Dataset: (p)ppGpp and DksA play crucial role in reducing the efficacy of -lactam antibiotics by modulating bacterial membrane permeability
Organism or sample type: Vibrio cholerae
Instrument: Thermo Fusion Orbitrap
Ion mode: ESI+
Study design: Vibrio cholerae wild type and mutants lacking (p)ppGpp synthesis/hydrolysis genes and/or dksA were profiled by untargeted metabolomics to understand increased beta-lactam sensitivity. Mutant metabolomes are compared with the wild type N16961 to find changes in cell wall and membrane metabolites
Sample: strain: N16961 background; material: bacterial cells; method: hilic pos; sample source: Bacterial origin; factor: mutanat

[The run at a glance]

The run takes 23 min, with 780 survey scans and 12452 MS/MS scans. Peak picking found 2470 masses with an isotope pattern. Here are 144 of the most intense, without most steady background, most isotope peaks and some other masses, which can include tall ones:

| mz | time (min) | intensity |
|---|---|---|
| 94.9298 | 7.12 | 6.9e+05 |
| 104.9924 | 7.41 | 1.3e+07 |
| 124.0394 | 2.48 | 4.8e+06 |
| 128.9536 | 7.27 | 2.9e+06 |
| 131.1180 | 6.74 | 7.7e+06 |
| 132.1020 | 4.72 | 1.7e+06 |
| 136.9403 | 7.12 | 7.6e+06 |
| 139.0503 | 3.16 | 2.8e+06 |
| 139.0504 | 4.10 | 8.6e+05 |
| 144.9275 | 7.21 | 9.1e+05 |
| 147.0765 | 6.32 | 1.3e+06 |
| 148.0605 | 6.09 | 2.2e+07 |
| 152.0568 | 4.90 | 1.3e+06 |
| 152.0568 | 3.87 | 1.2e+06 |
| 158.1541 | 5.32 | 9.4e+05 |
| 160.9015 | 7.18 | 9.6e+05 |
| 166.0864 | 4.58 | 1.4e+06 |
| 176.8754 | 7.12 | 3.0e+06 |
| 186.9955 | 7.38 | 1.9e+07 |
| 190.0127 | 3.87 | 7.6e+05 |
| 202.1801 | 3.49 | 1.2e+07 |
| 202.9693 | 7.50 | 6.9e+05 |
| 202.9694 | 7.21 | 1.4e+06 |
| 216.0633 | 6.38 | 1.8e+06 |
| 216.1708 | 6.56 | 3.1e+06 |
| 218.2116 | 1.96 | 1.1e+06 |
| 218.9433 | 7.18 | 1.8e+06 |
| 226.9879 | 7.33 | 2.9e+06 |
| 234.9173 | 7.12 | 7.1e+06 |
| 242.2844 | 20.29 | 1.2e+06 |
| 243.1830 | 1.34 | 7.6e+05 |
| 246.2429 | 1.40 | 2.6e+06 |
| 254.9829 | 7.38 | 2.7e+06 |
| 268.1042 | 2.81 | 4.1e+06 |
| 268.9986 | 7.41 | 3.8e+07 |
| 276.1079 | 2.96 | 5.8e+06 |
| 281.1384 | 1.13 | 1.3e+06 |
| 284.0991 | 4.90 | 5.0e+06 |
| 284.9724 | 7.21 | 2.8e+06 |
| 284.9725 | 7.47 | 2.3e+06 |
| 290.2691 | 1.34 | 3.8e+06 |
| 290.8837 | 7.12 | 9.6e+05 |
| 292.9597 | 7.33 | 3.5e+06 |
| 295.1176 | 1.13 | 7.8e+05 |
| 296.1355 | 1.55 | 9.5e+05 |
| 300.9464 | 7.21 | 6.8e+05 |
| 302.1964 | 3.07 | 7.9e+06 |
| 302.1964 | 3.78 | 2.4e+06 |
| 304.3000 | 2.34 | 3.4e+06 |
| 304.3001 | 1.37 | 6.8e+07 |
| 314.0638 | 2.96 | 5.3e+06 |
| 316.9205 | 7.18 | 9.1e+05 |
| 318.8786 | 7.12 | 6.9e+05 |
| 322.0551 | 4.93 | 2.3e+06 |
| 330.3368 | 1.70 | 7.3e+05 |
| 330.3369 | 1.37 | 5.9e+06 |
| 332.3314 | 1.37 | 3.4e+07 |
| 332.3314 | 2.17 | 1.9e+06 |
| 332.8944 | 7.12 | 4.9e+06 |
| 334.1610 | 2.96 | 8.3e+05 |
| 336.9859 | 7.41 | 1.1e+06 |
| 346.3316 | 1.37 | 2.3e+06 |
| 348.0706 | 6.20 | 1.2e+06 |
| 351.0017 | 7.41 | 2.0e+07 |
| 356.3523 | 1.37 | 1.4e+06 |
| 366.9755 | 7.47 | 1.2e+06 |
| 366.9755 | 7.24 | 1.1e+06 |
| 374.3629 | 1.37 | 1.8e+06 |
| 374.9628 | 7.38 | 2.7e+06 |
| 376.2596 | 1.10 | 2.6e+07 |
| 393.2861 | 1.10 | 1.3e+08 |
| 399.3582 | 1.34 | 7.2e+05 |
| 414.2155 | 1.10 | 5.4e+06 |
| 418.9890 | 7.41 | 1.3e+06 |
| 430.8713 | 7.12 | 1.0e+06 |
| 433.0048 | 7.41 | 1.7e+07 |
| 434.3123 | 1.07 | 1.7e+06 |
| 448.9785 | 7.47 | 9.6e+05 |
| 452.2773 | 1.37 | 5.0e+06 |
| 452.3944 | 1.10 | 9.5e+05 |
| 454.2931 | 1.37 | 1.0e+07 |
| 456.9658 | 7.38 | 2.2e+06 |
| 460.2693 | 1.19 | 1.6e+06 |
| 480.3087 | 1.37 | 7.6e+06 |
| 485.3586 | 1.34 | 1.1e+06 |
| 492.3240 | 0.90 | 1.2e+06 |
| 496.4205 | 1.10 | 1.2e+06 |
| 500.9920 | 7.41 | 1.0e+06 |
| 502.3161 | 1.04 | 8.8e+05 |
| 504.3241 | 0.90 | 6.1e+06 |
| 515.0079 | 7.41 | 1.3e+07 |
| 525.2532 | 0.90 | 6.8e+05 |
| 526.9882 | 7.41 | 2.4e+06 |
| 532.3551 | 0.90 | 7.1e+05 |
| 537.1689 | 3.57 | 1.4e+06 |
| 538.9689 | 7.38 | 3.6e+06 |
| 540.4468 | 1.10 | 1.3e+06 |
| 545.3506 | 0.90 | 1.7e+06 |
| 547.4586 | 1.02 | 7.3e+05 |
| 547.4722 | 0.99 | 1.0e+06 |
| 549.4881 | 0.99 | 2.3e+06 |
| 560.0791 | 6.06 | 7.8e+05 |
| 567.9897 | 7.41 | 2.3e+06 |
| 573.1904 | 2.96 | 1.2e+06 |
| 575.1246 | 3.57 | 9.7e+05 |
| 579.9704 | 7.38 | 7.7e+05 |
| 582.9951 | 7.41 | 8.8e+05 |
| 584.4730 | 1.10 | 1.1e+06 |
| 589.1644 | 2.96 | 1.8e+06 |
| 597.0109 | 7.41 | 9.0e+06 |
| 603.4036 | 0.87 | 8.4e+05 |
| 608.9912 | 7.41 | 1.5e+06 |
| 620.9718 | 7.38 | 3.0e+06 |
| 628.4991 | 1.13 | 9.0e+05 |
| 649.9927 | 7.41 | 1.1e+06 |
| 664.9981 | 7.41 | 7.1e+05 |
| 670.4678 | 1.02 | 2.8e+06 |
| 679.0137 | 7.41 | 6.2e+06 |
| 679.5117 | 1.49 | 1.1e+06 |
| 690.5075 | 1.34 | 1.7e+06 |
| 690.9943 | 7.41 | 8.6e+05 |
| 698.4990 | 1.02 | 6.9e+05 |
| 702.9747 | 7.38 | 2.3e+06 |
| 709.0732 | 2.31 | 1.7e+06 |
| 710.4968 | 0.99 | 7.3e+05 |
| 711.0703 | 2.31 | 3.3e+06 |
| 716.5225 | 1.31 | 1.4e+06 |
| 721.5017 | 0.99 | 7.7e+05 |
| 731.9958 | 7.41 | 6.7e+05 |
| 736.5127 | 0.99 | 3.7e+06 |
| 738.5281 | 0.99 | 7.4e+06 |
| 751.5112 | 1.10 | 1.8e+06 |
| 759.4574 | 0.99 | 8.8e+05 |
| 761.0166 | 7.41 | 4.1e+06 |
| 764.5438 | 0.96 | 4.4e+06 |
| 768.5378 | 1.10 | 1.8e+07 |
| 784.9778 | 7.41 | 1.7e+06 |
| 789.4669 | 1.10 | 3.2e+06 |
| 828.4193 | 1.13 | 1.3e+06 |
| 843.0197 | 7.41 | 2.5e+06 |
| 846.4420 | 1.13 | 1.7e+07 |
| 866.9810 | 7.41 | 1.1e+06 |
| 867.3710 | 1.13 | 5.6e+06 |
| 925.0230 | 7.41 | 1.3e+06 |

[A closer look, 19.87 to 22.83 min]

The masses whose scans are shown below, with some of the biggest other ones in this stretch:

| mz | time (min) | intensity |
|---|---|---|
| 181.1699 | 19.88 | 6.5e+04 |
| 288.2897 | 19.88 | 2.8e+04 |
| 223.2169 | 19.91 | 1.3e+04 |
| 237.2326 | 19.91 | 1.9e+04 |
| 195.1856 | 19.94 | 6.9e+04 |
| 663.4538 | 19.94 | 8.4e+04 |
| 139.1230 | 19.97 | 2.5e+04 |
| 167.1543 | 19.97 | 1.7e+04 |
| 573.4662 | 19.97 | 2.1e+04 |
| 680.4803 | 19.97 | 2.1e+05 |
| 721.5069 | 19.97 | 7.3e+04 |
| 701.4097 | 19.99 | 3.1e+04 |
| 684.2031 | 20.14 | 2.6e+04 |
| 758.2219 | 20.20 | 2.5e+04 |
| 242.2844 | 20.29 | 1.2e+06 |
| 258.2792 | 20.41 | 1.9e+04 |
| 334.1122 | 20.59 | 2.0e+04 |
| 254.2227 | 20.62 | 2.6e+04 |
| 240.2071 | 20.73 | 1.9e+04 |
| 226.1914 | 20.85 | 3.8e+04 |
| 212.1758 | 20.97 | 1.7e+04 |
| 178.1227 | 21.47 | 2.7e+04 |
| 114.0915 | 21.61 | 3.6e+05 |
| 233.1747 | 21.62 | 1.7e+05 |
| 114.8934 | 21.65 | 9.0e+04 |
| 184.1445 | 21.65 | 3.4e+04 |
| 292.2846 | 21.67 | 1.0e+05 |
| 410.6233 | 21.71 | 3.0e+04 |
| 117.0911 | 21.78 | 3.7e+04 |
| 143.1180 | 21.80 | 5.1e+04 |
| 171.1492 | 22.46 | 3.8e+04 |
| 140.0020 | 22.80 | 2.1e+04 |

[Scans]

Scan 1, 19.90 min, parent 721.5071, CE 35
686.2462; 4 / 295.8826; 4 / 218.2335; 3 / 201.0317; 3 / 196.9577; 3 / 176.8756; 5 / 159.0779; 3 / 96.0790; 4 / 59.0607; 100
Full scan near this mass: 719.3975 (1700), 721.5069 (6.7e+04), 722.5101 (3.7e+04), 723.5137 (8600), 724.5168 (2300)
Ion formula C44H70N2O4P+; adduct and structure open. This ion alone may not settle the call. Estimated probability 0.92.
Peaks: 59.0607 = C2H7N2+

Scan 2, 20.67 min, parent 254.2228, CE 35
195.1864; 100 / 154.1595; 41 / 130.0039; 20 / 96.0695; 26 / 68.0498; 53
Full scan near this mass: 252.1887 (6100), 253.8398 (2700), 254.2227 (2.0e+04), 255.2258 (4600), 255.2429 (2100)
Formula candidates: C14H28N3O+ 0.84. If C14H28N3O+: peaks explained: 195.1864 C12H23N2+, 154.1595 C10H20N+, 68.0498 C4H6N+. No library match.

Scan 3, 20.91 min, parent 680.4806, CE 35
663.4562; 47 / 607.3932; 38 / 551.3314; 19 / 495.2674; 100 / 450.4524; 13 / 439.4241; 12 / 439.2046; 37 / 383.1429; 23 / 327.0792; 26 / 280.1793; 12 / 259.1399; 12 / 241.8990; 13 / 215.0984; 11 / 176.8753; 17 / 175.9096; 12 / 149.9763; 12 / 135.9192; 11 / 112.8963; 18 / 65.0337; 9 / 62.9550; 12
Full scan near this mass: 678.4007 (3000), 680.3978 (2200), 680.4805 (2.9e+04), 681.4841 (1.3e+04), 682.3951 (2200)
Ion C42H67NO4P+, likely [M+NH4]+ of C42H63O4P; structure open. Estimated probability 0.81.
Peaks: 327.0792 = C18H16O4P+; 383.1429 = C22H24O4P+; 439.2046 = C26H32O4P+; 495.2674 = C30H40O4P+; 551.3314 = C34H48O4P+; 607.3932 = C38H56O4P+ (C4H11N lost); 663.4562 = C42H64O4P+ (NH3 lost)

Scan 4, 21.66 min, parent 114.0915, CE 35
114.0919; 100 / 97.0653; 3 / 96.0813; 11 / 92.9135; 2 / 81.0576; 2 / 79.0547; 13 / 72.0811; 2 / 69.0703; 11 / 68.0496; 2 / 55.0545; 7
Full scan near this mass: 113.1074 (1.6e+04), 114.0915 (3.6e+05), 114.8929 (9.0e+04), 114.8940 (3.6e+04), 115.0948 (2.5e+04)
Ion formula C6H12NO+; adduct and structure open. Estimated probability 1.00.
Peaks: 55.0545 = C4H7+ (C2H5NO lost); 68.0496 = C4H6N+ (C2H6O lost); 69.0703 = C5H9+ (CH3NO lost); 72.0811 = C4H10N+ (C2H2O lost); 79.0547 = C6H7+ (H2O + NH3 lost); 96.0813 = C6H10N+ (H2O lost); 97.0653 = C6H9O+ (NH3 lost); 114.0919 = precursor

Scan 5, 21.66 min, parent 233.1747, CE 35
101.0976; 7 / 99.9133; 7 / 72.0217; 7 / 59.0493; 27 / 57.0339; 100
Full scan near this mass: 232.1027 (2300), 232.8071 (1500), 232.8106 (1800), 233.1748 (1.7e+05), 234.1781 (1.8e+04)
Ion formula C12H25O4+; adduct and structure open. Estimated probability 0.97.
Peaks: 57.0339 = C3H5O+; 59.0493 = C3H7O+

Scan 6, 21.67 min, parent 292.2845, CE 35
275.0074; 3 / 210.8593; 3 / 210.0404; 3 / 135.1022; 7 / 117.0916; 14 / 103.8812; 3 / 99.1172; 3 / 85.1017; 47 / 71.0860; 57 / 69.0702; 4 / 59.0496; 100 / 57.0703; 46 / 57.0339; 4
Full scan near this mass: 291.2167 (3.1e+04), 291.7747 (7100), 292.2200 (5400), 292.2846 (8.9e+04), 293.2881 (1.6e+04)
Ion C16H38NO3+, likely [M+NH4]+ of C16H34O3; structure open. Estimated probability 0.95.
Peaks: 57.0703 = C4H9+; 59.0496 = C3H7O+; 69.0702 = C5H9+; 71.0860 = C5H11+; 85.1017 = C6H13+; 117.0916 = C6H13O2+; 135.1022 = C6H15O3+

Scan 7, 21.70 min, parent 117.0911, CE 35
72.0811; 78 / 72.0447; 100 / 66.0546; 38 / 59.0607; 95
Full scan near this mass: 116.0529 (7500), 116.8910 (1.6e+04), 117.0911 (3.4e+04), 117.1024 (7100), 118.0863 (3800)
Ion C6H13O2+, likely [M+H]+ of C6H12O2; structure open. Some main peaks are unassigned, so the spectrum may be mixed.

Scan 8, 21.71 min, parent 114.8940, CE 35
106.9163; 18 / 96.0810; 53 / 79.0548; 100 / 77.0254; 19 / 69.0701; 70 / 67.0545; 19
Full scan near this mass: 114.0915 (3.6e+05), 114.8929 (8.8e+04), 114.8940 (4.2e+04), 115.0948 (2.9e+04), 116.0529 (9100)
No formula scored well. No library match.

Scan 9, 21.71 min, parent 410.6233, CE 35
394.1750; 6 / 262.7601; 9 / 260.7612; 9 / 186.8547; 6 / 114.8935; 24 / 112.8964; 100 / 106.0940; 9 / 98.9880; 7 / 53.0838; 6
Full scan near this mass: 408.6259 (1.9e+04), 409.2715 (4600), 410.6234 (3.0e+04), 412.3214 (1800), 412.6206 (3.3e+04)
Reads as inorganic or metal-containing ion. This scan alone may not settle the call. Estimated probability 0.78.

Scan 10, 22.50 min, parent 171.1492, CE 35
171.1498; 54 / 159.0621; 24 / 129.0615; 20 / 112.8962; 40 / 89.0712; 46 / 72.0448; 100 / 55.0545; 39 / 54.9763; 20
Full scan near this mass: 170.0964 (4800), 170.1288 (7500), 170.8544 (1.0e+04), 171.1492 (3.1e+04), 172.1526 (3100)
Ion C9H19N2O+, likely [M+H]+ of C9H18N2O; structure open. Estimated probability 0.93.
Peaks: 55.0545 = C4H7+; 72.0448 = C3H6NO+ (C6H13N lost); 89.0712 = C3H9N2O+ (C6H10 lost); 171.1498 = precursor
Ranked candidates for C9H18N2O [M+H]+: 3-Cyclohexyl-1,1-dimethylurea, CN(C)C(=O)NC1CCCCC1 (25%); not listed (75%)

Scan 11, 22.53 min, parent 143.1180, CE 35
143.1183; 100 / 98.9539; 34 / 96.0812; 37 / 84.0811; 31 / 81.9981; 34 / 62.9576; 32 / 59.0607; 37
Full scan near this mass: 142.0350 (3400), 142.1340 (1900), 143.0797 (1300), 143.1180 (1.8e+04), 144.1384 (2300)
Ion formula C7H15N2O+; adduct and structure open. Estimated probability 0.93.
Peaks: 59.0607 = C2H7N2+ (C5H8O lost); 84.0811 = C5H10N+ (C2H5NO lost); 96.0812 = C6H10N+ (CH5NO lost); 143.1183 = precursor

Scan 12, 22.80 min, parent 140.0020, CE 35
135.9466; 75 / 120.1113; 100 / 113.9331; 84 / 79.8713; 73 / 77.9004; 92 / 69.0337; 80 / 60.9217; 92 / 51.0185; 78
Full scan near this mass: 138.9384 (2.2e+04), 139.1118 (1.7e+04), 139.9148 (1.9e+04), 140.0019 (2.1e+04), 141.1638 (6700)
Reads as inorganic or metal-containing ion. Estimated probability 0.65.

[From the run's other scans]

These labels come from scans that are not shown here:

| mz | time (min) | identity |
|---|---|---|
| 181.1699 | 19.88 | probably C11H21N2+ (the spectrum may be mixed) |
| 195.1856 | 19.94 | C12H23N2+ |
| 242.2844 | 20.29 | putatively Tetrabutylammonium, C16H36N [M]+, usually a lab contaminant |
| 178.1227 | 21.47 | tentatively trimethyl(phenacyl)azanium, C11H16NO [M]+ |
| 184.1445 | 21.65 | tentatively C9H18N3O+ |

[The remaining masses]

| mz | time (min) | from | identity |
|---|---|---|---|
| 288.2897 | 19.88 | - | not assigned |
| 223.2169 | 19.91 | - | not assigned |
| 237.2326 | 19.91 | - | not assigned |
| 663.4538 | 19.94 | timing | probably [M+H]+ of the molecule that gives 680.4803 (C42H63O4P) |
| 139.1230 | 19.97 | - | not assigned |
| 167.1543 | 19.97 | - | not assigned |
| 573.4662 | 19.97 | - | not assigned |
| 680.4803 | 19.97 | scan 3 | probably C42H63O4P [M+NH4]+ |
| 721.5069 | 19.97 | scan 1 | probably C44H70N2O4P+ |
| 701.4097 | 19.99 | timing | probably [M+K]+ of the molecule that gives 680.4803 (C42H63O4P) |
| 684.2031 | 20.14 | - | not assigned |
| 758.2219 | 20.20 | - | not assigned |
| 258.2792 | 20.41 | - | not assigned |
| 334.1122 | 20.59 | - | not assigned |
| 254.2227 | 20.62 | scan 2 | not assigned |
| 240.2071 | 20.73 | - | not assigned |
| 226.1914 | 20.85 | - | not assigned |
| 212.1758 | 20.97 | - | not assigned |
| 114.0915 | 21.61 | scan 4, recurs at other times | C6H12NO+ (perhaps background, or a peak's tail) |
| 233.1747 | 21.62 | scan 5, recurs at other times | C12H25O4+ (perhaps background, or a peak's tail) |
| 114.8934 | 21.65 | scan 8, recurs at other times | not assigned (perhaps background, or a peak's tail) |
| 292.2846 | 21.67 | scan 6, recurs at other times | probably C16H34O3 [M+NH4]+ (perhaps background, or a peak's tail) |
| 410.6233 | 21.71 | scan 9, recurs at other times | probably an inorganic or metal-containing ion (perhaps background, or a peak's tail) |
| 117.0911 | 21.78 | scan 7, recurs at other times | probably C6H12O2 [M+H]+ (the spectrum may be mixed) (perhaps background, or a peak's tail) |
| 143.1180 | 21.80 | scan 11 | C7H15N2O+ |
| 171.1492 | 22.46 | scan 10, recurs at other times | probably C9H18N2O [M+H]+ (perhaps background, or a peak's tail) |
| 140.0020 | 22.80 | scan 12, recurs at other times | probably an inorganic or metal-containing ion (perhaps background, or a peak's tail) |

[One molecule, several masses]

- At 19.97 min, 3 masses probably come from one molecule, C42H63O4P: 680.4803 [M+NH4]+, 663.4538 [M+H]+ and 701.4097 [M+K]+.